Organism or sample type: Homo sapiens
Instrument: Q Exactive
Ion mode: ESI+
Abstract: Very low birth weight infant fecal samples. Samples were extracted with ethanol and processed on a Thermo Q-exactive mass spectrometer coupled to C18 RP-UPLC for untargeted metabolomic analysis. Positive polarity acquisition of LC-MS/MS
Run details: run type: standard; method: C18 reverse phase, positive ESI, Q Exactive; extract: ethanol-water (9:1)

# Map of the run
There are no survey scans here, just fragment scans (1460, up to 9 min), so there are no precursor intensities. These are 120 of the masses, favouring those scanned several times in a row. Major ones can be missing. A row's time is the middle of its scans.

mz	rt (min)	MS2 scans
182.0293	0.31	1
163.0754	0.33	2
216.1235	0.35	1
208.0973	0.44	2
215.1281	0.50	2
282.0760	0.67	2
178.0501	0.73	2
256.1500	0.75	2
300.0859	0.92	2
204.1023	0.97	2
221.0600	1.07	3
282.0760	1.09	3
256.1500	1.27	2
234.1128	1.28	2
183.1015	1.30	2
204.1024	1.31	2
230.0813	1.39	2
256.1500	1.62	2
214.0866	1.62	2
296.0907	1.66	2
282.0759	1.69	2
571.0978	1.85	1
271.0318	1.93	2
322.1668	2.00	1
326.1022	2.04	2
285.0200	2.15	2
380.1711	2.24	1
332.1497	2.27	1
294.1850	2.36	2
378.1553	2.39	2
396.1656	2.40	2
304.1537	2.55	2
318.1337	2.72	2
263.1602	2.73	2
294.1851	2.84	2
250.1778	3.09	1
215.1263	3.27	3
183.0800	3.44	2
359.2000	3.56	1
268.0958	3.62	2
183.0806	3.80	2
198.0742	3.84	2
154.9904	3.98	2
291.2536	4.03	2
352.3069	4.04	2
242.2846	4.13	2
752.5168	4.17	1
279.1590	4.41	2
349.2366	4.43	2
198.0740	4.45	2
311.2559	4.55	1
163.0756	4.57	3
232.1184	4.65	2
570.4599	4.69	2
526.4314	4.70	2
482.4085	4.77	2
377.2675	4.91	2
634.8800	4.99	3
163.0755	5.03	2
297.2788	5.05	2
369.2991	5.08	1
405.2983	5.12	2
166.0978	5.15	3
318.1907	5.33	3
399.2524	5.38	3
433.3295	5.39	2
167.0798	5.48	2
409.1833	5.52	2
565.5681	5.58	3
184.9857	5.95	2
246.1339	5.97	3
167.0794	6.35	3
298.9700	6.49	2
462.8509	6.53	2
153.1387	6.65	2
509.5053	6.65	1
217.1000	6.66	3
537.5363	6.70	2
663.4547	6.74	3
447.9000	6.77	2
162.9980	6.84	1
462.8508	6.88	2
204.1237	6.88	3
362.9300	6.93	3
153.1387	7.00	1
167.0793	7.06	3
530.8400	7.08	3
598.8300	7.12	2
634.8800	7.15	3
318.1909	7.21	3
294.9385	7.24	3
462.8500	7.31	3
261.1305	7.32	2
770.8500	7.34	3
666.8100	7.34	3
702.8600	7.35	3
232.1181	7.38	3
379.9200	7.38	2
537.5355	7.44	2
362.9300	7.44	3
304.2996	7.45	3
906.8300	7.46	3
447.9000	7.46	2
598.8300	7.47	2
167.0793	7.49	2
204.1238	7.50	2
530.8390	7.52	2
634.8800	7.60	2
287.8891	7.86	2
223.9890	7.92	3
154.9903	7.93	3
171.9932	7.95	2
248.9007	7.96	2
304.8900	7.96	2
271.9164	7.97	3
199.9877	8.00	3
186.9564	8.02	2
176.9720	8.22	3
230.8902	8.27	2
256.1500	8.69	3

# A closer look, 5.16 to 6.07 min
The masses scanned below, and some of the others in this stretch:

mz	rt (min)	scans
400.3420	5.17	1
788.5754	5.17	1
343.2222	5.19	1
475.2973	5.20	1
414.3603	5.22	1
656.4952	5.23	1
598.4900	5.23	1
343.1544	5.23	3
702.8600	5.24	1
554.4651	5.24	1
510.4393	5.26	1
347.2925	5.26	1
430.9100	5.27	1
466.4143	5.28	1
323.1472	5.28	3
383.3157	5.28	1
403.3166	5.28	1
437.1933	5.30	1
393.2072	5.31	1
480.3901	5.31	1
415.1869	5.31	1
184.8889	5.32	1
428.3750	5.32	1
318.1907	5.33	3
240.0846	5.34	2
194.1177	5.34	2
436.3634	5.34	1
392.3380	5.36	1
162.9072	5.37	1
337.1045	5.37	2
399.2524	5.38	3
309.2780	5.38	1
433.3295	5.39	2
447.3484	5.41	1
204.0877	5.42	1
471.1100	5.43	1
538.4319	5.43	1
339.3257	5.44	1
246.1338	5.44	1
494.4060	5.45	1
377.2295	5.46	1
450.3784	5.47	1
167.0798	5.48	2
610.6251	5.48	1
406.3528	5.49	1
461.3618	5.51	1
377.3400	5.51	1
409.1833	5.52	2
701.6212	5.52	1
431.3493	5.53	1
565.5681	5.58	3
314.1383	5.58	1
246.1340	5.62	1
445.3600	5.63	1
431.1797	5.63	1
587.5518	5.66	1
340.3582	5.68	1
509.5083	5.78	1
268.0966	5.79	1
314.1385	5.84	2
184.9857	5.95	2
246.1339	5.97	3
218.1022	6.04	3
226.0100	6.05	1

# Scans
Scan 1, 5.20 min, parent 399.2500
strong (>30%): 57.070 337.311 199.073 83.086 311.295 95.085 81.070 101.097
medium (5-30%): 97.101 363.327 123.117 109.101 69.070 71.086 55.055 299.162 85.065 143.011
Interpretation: Likely Tri(butoxyethyl)phosphate, CCCCOCCOP(=O)(OCCOCCCC)OCCOCCCC (C18H39O7P, [M+H]+).
Assigned peaks: 55.055 = C4H7+; 57.070 = C4H9+ from *CCCC; 69.070 = C5H9+; 71.086 = C5H11+; 81.070 = C6H9+; 83.086 = C6H11+; 85.065 = C5H9O+; 95.085 = C7H11+; 97.101 = C7H13+; 101.097 = C6H13O+ from *CCOCCCC; 109.101 = C8H13+; 123.117 = C9H15+; 143.011 = C2H8O5P+; 199.073 = C6H16O5P+; 299.162 = C12H28O6P+ from *OP(=O)(OCCOCCCC)OCCOCCCC
Candidates for C18H39O7P [M+H]+, with the chance of each: Tri(butoxyethyl)phosphate, CCCCOCCOP(=O)(OCCOCCCC)OCCOCCCC, p=82%; none of these, p=18%

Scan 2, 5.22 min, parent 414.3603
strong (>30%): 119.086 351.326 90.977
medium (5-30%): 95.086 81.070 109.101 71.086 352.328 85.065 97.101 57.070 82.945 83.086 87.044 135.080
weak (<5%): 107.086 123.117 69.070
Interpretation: Low-mass fragments fit 119.086 C9H11+, 109.101 C8H13+, 97.101 C7H13+, 95.086 C7H11+, 87.044 C4H7O2+, 83.086 C6H11+, 81.070 C6H9+, 71.086 C5H11+, 57.070 C4H9+. No confident formula. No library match.

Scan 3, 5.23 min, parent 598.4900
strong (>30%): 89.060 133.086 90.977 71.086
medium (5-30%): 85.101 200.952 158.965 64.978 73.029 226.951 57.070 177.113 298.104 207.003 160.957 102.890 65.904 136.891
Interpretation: C31H68NO9+; most likely C31H64O9 as [M+NH4]+. No structure assigned. This scan alone may not settle the call.
Assigned peaks: 57.070 = C4H9+; 71.086 = C5H11+; 73.029 = C3H5O2+; 85.101 = C6H13+
Candidates for C31H64O9 [M+NH4]+, with the chance of each: CCCCCCCCCCCCCCCOCCOCCOCCOCCOCCOCCOCCOCCO, p=23%; CC(C)CCCC(C)CCCC(C)CCOCCOCCOCCOCCOCCOCCOCCOCCO, p=4%; none of these, p=73%

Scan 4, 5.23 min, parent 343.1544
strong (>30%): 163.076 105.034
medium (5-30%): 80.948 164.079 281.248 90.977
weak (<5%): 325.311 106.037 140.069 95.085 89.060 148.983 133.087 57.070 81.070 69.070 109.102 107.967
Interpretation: Tentatively Di(propylene glycol) dibenzoate, CC(COCC(C)OC(=O)c1ccccc1)OC(=O)c1ccccc1 (C20H22O5, [M+H]+).
Assigned peaks: 105.034 = C7H5O+; 163.076 = C10H11O2+
Candidates for C20H22O5 [M+H]+, with the chance of each: Di(propylene glycol) dibenzoate, CC(COCC(C)OC(=O)c1ccccc1)OC(=O)c1ccccc1, p=59%; 2-(2-benzoyloxypropoxy)propyl benzoate, CC(COC(=O)c1ccccc1)OCC(C)OC(=O)c1ccccc1, p=11%; 3-(3-benzoyloxypropoxy)propyl benzoate, O=C(OCCCOCCCOC(=O)c1ccccc1)c1ccccc1, p=10%; 2-(1-benzoyloxypropan-2-yloxy)propyl benzoate, CC(COC(=O)c1ccccc1)OC(C)COC(=O)c1ccccc1, p=9%; none of these, p=11%

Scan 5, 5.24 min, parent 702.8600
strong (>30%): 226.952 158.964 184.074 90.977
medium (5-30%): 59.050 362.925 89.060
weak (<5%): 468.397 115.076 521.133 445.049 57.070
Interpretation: Low-mass fragments fit 89.060 C4H9O2+, 59.050 C3H7O+. No confident formula. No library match.

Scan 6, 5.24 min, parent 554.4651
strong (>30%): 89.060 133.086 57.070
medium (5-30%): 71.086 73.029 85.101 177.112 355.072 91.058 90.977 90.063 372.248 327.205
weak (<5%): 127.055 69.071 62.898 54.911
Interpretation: Best ion formula, uncertain: C29H64NO8+. This scan alone may not settle the call.
Assigned peaks: 57.070 = C4H9+; 69.071 = C5H9+; 71.086 = C5H11+; 73.029 = C3H5O2+; 85.101 = C6H13+; 127.055 = C10H7+
Candidates for C29H60O8 [M+NH4]+, with the chance of each: CCCCCCCCCCCCCCCOCCOCCOCCOCCOCCOCCOCCO, p=23%; none of these, p=77%

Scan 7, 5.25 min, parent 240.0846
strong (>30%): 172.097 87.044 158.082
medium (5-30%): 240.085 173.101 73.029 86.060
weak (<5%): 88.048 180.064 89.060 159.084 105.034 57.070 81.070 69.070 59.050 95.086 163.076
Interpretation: Best ion formula, uncertain: C9H15NNaO5+. This ion alone may not settle the call.
Assigned peaks: 73.029 = C3H5O2+; 86.060 = C4H8NO+; 87.044 = C4H7O2+; 158.082 = C7H12NO3+; 172.097 = C8H14NO3+; 240.085 = C9H15NNaO5+ (precursor)

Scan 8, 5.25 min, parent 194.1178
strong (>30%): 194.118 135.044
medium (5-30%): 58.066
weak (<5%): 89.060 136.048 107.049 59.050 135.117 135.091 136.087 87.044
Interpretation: [M]+ of C11H16NO2; a weak lead is (4-carboxyphenyl)methyl-trimethylazanium, C[N+](C)(C)Cc1ccc(C(=O)O)cc1 or something close to it.
Assigned peaks: 58.066 = C3H8N+; 107.049 = C7H7O+; 135.044 = C8H7O2+; 194.118 = C11H16NO2+ (precursor)
Candidates for C11H16NO2 [M]+, with the chance of each: (4-carboxyphenyl)methyl-trimethylazanium, C[N+](C)(C)Cc1ccc(C(=O)O)cc1, p=40%; (3-carboxyphenyl)methyl-trimethylazanium, C[N+](C)(C)Cc1cccc(C(=O)O)c1, p=6%; none of these, p=54%

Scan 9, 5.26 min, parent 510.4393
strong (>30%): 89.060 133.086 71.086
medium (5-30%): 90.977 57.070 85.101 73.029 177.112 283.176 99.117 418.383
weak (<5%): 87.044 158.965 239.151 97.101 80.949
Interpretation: [M+NH4]+ of C27H56O7; a weak lead is CCCCCCCCCCCCCCCOCCOCCOCCOCCOCCOCCO or something close to it. Class: Organooxygen compounds.
Assigned peaks: 57.070 = C4H9+; 71.086 = C5H11+; 73.029 = C3H5O2+; 85.101 = C6H13+; 87.044 = C4H7O2+; 97.101 = C7H13+; 99.117 = C7H15+; 283.176 = C12H27O7+

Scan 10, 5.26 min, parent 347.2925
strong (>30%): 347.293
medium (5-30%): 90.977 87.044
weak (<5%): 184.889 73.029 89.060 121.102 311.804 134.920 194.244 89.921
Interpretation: Best ion formula, uncertain: C21H40NaO2+. This ion alone may not settle the call.

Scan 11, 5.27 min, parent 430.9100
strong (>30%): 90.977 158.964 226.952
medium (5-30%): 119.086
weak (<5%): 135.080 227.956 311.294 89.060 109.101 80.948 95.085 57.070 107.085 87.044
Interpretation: Likely salt cluster ion.

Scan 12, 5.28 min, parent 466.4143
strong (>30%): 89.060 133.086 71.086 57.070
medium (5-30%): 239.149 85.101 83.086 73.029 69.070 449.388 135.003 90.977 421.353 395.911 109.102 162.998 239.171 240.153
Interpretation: Low-mass fragments fit 133.086 C6H13O3+, 109.102 C8H13+, 89.060 C4H9O2+, 85.101 C6H13+, 83.086 C6H11+, 73.029 C3H5O2+, 71.086 C5H11+, 69.070 C5H9+, 57.070 C4H9+. Possible markers: 133.086 (polyethylene glycol unit), 89.060 (polyethylene glycol unit). No confident formula. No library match.

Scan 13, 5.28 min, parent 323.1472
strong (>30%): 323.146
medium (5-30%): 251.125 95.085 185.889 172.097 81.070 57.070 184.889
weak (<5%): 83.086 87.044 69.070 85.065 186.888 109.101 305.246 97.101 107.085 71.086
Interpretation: Best ion formula, uncertain: C15H24NaO6+. This scan alone may not settle the call.
Assigned peaks: 57.070 = C4H9+; 69.070 = C5H9+; 71.086 = C5H11+; 81.070 = C6H9+; 83.086 = C6H11+; 85.065 = C5H9O+; 87.044 = C4H7O2+; 95.085 = C7H11+; 97.101 = C7H13+; 107.085 = C8H11+; 109.101 = C8H13+; 251.125 = C12H20NaO4+; 323.146 = C15H24NaO6+ (precursor)

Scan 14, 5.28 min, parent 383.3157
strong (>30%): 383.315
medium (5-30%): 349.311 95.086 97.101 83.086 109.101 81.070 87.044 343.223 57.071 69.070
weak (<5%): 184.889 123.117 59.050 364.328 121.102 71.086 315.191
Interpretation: Best ion formula, uncertain: C23H43O4+.
Assigned peaks: 57.071 = C4H9+; 59.050 = C3H7O+; 69.070 = C5H9+; 71.086 = C5H11+; 81.070 = C6H9+; 83.086 = C6H11+; 87.044 = C4H7O2+; 95.086 = C7H11+; 97.101 = C7H13+; 109.101 = C8H13+; 121.102 = C9H13+; 123.117 = C9H15+; 383.315 = C23H43O4+ (precursor)

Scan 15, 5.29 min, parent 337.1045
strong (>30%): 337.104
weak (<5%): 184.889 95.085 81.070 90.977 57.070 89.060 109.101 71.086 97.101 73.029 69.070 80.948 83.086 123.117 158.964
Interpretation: C18H18NaO5+; most likely C18H18O5 as [M+Na]+. No structure assigned. This scan alone may not settle the call.
Assigned peaks: 57.070 = C4H9+; 69.070 = C5H9+; 71.086 = C5H11+; 73.029 = C3H5O2+; 81.070 = C6H9+; 83.086 = C6H11+; 95.085 = C7H11+; 97.101 = C7H13+; 109.101 = C8H13+; 337.104 = C18H18NaO5+ (precursor)

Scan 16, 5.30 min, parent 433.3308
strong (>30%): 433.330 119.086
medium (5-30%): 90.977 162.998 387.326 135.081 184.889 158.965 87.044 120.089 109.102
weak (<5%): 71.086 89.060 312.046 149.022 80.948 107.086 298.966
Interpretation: Best ion formula, uncertain: C27H45O4+. This scan alone may not settle the call.
Assigned peaks: 71.086 = C5H11+; 87.044 = C4H7O2+; 107.086 = C8H11+; 109.102 = C8H13+; 119.086 = C9H11+; 135.081 = C9H11O+; 387.326 = C26H43O2+; 433.330 = C27H45O4+ (precursor)

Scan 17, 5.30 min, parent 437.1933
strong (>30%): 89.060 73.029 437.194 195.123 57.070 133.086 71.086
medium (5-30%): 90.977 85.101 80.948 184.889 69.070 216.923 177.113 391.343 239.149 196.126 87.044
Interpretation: Low-mass fragments fit 89.060 C4H9O2+, 87.044 C4H7O2+, 85.101 C6H13+, 73.029 C3H5O2+, 71.086 C5H11+, 69.070 C5H9+, 57.070 C4H9+. Possible markers: 89.060 (polyethylene glycol unit). Ranked ion formulas (unconfirmed): C26H29O6+ 0.15. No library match.

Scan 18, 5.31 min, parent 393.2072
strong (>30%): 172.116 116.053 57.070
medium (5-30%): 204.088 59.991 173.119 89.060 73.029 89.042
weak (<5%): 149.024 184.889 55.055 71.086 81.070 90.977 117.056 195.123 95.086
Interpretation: C18H37N2OS3+; most likely C18H36N2OS3 as [M+H]+. No structure assigned. This scan alone may not settle the call.
Assigned peaks: 55.055 = C4H7+; 57.070 = C4H9+; 59.991 = CH2NS+; 89.042 = C4H9S+; 116.053 = C5H10NS+; 172.116 = C9H18NS+; 204.088 = C9H18NS2+
Candidates for C18H36N2OS3 [M+H]+, with the chance of each: CCCCN(CCCC)C(=O)SSC(=S)N(CCCC)CCCC (in silico), p=13%; none of these, p=87%

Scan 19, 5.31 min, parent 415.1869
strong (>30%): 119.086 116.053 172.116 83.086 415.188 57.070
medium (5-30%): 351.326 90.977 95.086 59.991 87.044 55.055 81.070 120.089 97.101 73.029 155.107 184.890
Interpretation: Elutes with scan 18, and the two masses fit one molecule, C18H36N2OS3, as [M+H]+ there and [M+Na]+ here. That would make the ion C18H36N2NaOS3+.
Assigned peaks: 55.055 = C4H7+; 57.070 = C4H9+; 59.991 = CH2NS+; 81.070 = C6H9+; 83.086 = C6H11+; 95.086 = C7H11+; 97.101 = C7H13+; 116.053 = C5H10NS+; 119.086 = C9H11+; 172.116 = C9H18NS+; 415.188 = C18H36N2NaOS3+ (precursor)

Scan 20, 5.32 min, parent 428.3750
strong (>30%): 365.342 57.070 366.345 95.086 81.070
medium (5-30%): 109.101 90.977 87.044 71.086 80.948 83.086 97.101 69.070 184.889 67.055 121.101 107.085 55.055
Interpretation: Best ion formula, uncertain: C25H50NO4+. This spectrum alone may not be enough to confirm it.
Assigned peaks: 55.055 = C4H7+; 57.070 = C4H9+; 67.055 = C5H7+; 69.070 = C5H9+; 71.086 = C5H11+; 81.070 = C6H9+; 83.086 = C6H11+; 87.044 = C4H7O2+; 95.086 = C7H11+; 97.101 = C7H13+; 107.085 = C8H11+; 109.101 = C8H13+; 121.101 = C9H13+; 365.342 = C24H45O2+
Candidates for C25H50NO4 [M]+, with the chance of each: CCCCCCCCC=CCCCCCCCC(=O)OCC[N+](C)(CCO)CCO, p=16%; none of these, p=84%

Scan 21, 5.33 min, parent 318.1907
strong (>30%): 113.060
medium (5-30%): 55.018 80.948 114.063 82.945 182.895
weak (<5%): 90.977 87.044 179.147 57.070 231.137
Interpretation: C15H28NO6+; most likely C15H24O6 as [M+NH4]+. No structure assigned.
Assigned peaks: 55.018 = C3H3O+; 87.044 = C4H7O2+; 113.060 = C6H9O2+
Candidates for C15H24O6 [M+NH4]+, with the chance of each: 2-[2-(2-prop-2-enoyloxypropoxy)propoxy]propyl prop-2-enoate, C=CC(=O)OCC(C)OCC(C)OCC(C)OC(=O)C=C, p=23%; C=CC(=O)OCC(C)OCC(C)OC(C)COC(=O)C=C, p=13%; C=CC(=O)OC(C)COCC(C)OCC(C)OC(=O)C=C, p=8%; C=CC(=O)OCC(C)OC(C)COCC(C)OC(=O)C=C, p=3%; 3-[3-(3-prop-2-enoyloxypropoxy)propoxy]propyl prop-2-enoate, C=CC(=O)OCCCOCCCOCCCOC(=O)C=C, p=3%; none of these, p=50%

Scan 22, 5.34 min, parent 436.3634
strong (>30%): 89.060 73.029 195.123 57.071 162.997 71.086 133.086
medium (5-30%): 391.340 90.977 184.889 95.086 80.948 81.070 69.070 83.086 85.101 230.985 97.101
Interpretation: C23H50NO6+; most likely C23H46O6 as [M+NH4]+. No structure assigned.
Assigned peaks: 57.071 = C4H9+; 69.070 = C5H9+; 71.086 = C5H11+; 73.029 = C3H5O2+; 81.070 = C6H9+; 83.086 = C6H11+; 85.101 = C6H13+; 95.086 = C7H11+; 97.101 = C7H13+; 195.123 = C8H19O5+; 391.340 = C22H47O5+
Candidates for C23H46O6 [M+NH4]+, with the chance of each: CCCCCCCCCCCCCCOCCOCCOCCOCCOC=O (in silico), p=21%; none of these, p=79%

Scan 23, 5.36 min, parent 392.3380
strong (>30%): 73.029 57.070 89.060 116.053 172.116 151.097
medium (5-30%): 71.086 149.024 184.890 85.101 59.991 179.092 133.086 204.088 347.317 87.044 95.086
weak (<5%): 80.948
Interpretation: C21H46NO5+; most likely C21H42O5 as [M+NH4]+. No structure assigned.
Assigned peaks: 57.070 = C4H9+; 71.086 = C5H11+; 73.029 = C3H5O2+; 85.101 = C6H13+; 87.044 = C4H7O2+; 95.086 = C7H11+; 151.097 = C6H15O4+; 179.092 = C7H15O5+; 347.317 = C20H43O4+
Candidates for C21H42O5 [M+NH4]+, with the chance of each: CCCCCCCCCCCCCCOCCOCCOCCOC=O (in silico), p=17%; none of these, p=83%

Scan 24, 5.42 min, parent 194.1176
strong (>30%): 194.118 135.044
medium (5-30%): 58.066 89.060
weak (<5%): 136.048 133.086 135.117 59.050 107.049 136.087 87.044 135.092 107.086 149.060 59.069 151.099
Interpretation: Composition C11H16NO2+; not identified further.
Assigned peaks: 58.066 = C3H8N+; 135.044 = C8H7O2+; 194.118 = C11H16NO2+ (precursor)
Candidates for C11H16NO2 [M]+, with the chance of each: (4-carboxyphenyl)methyl-trimethylazanium, C[N+](C)(C)Cc1ccc(C(=O)O)cc1, p=15%; none of these, p=85%

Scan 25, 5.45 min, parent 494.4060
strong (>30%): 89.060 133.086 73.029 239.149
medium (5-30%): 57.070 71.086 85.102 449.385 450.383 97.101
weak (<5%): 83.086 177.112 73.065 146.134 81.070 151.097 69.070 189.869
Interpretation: C26H56NO7+; most likely C26H52O7 as [M+NH4]+. No structure assigned.
Assigned peaks: 57.070 = C4H9+; 71.086 = C5H11+; 73.029 = C3H5O2+; 83.086 = C6H11+; 85.102 = C6H13+; 97.101 = C7H13+; 239.149 = C10H23O6+; 449.385 = C25H53O6+
Candidates for C26H52O7 [M+NH4]+, with the chance of each: CCCCCCCCCCCCCCCOCCOCCOCCOCCOCCOC=O (in silico), p=9%; CCCCCCCCCCCCCCCC(=O)OCCOCCOCCOCCOCCO, p=5%; none of these, p=86%

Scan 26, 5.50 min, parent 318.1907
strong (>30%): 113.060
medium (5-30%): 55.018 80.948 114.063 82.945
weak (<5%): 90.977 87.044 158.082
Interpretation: C15H28NO6+; most likely C15H24O6 as [M+NH4]+. No structure assigned.
Assigned peaks: 55.018 = C3H3O+; 87.044 = C4H7O2+; 113.060 = C6H9O2+
Candidates for C15H24O6 [M+NH4]+, with the chance of each: 2-[2-(2-prop-2-enoyloxypropoxy)propoxy]propyl prop-2-enoate, C=CC(=O)OCC(C)OCC(C)OCC(C)OC(=O)C=C, p=23%; C=CC(=O)OCC(C)OCC(C)OC(C)COC(=O)C=C, p=13%; C=CC(=O)OC(C)COCC(C)OCC(C)OC(=O)C=C, p=8%; C=CC(=O)OCC(C)OC(C)COCC(C)OC(=O)C=C, p=3%; 3-[3-(3-prop-2-enoyloxypropoxy)propoxy]propyl prop-2-enoate, C=CC(=O)OCCCOCCCOCCCOC(=O)C=C, p=3%; none of these, p=50%

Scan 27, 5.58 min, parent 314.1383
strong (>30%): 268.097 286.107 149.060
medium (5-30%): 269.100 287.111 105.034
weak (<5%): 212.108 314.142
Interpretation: C18H19NO4, seen as [M+H]+; assigned to Coumarin 314, CCOC(=O)c1cc2cc3c4c(c2oc1=O)CCCN4CCC3.
Assigned peaks: 105.034 = C7H5O+; 149.060 = C9H9O2+; 268.097 = C16H14NO3+; 286.107 = C16H16NO4+; 314.142 = C18H20NO4+ (precursor)
Candidates for C18H19NO4 [M+H]+, with the chance of each: Coumarin 314, CCOC(=O)c1cc2cc3c4c(c2oc1=O)CCCN4CCC3, p=95%; none of these, p=5%

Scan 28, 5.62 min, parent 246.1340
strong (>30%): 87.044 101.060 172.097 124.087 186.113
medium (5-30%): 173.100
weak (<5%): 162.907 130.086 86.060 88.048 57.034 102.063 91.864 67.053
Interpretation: C11H20NO5+; most likely C11H19NO5 as [M+H]+. No structure assigned.
Assigned peaks: 87.044 = C4H7O2+; 101.060 = C5H9O2+; 172.097 = C8H14NO3+; 186.113 = C9H16NO3+
Candidates for C11H19NO5 [M+H]+, with the chance of each: CCC(=O)OCCN(CCOC(C)=O)C(C)=O (in silico), p=14%; CCC(=O)N(CCOC(C)=O)CCOC(C)=O (in silico), p=5%; none of these, p=81%

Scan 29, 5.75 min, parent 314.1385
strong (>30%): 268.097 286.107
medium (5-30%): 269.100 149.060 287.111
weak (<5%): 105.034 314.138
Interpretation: C18H19NO4, seen as [M+H]+; assigned to Coumarin 314, CCOC(=O)c1cc2cc3c4c(c2oc1=O)CCCN4CCC3.
Assigned peaks: 149.060 = C9H9O2+; 268.097 = C16H14NO3+; 286.107 = C16H16NO4+; 314.138 = C18H20NO4+ (precursor)
Candidates for C18H19NO4 [M+H]+, with the chance of each: Coumarin 314, CCOC(=O)c1cc2cc3c4c(c2oc1=O)CCCN4CCC3, p=95%; none of these, p=5%

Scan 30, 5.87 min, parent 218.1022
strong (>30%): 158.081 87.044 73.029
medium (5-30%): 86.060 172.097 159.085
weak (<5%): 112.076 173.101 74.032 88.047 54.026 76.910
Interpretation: C9H16NO5+; most likely C9H15NO5 as [M+H]+. No structure assigned.
Assigned peaks: 73.029 = C3H5O2+; 86.060 = C4H8NO+; 87.044 = C4H7O2+; 158.081 = C7H12NO3+; 172.097 = C8H14NO3+
Candidates for C9H15NO5 [M+H]+, with the chance of each: 2-[2-acetyloxyethyl(formyl)amino]ethyl acetate, CC(=O)OCCN(C=O)CCOC(C)=O, p=11%; none of these, p=89%

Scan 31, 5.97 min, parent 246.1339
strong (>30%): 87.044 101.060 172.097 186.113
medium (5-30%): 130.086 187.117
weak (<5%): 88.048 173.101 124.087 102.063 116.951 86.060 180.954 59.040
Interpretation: C11H20NO5+; most likely C11H19NO5 as [M+H]+. No structure assigned.
Assigned peaks: 87.044 = C4H7O2+; 101.060 = C5H9O2+; 130.086 = C6H12NO2+; 172.097 = C8H14NO3+; 186.113 = C9H16NO3+
Candidates for C11H19NO5 [M+H]+, with the chance of each: CCC(=O)OCCN(CCOC(C)=O)C(C)=O (in silico), p=14%; CCC(=O)N(CCOC(C)=O)CCOC(C)=O (in silico), p=5%; none of these, p=81%

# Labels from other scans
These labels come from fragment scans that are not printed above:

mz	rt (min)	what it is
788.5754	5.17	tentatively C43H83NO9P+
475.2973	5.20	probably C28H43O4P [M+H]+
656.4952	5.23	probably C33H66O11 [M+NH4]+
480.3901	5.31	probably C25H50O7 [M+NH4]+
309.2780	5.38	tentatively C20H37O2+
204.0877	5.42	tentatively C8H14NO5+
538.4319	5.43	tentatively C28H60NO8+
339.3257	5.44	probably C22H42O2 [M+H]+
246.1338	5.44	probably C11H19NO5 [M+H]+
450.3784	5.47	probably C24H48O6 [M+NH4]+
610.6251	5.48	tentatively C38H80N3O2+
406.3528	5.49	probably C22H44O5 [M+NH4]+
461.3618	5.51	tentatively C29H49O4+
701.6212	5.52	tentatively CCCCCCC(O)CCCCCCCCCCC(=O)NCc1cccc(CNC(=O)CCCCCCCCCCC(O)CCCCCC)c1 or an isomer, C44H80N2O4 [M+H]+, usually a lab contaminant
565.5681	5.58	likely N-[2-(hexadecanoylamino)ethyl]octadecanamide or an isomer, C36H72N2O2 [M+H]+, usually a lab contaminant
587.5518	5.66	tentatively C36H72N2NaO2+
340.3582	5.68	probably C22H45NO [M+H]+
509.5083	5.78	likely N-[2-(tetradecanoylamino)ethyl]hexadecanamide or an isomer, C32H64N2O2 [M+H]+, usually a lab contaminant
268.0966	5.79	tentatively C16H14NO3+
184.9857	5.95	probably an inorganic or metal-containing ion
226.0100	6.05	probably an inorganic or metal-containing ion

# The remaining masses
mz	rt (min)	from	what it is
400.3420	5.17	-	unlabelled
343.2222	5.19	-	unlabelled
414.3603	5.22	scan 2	unlabelled
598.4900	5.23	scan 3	probably C31H64O9 [M+NH4]+
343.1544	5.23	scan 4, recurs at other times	tentatively Di(propylene glycol) dibenzoate, C20H22O5 [M+H]+, usually a lab contaminant (perhaps background, or a peak's tail)
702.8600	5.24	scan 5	unlabelled
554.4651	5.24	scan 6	tentatively C29H64NO8+
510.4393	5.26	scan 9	tentatively CCCCCCCCCCCCCCCOCCOCCOCCOCCOCCOCCO or an isomer, C27H56O7 [M+NH4]+, usually a lab contaminant
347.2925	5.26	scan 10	tentatively C21H40NaO2+
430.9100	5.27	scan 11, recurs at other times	probably a salt cluster ion (perhaps background, or a peak's tail)
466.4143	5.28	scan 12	unlabelled
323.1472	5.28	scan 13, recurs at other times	tentatively C15H24NaO6+ (perhaps background, or a peak's tail)
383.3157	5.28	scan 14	tentatively C23H43O4+
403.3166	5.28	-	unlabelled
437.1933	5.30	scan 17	unlabelled
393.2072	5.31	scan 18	probably C18H36N2OS3 [M+H]+
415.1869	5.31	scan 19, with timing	probably [M+Na]+ of the molecule that gives 393.2072 (C18H36N2OS3)
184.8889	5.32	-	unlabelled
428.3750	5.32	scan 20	tentatively C25H50NO4+
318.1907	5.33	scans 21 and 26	probably C15H24O6 [M+NH4]+
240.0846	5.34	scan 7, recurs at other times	tentatively C9H15NNaO5+ (perhaps background, or a peak's tail)
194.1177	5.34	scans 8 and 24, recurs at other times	tentatively (4-carboxyphenyl)methyl-trimethylazanium or an isomer, C11H16NO2 [M]+, usually a lab contaminant (perhaps background, or a peak's tail)
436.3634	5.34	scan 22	probably C23H46O6 [M+NH4]+
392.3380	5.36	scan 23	probably C21H42O5 [M+NH4]+
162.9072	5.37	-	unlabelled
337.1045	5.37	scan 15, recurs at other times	probably C18H18O5 [M+Na]+ (perhaps background, or a peak's tail)
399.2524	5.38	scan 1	likely Tri(butoxyethyl)phosphate, C18H39O7P [M+H]+, usually a lab contaminant
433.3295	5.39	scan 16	tentatively C27H45O4+
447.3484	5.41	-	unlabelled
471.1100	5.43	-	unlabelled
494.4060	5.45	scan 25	probably C26H52O7 [M+NH4]+
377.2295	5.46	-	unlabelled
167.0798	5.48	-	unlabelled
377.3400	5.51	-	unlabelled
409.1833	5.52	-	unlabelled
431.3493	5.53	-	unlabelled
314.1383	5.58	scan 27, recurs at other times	Coumarin 314, C18H19NO4 [M+H]+, usually a lab contaminant (perhaps background, or a peak's tail)
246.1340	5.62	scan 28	probably C11H19NO5 [M+H]+
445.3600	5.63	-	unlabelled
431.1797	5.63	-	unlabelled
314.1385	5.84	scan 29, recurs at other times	Coumarin 314, C18H19NO4 [M+H]+, usually a lab contaminant (perhaps background, or a peak's tail)
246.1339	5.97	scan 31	probably C11H19NO5 [M+H]+
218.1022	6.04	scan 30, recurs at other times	probably C9H15NO5 [M+H]+ (perhaps background, or a peak's tail)

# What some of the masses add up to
- At 5.31 min, 2 masses probably come from one molecule, C18H36N2OS3: 393.2072 [M+H]+ and 415.1869 [M+Na]+.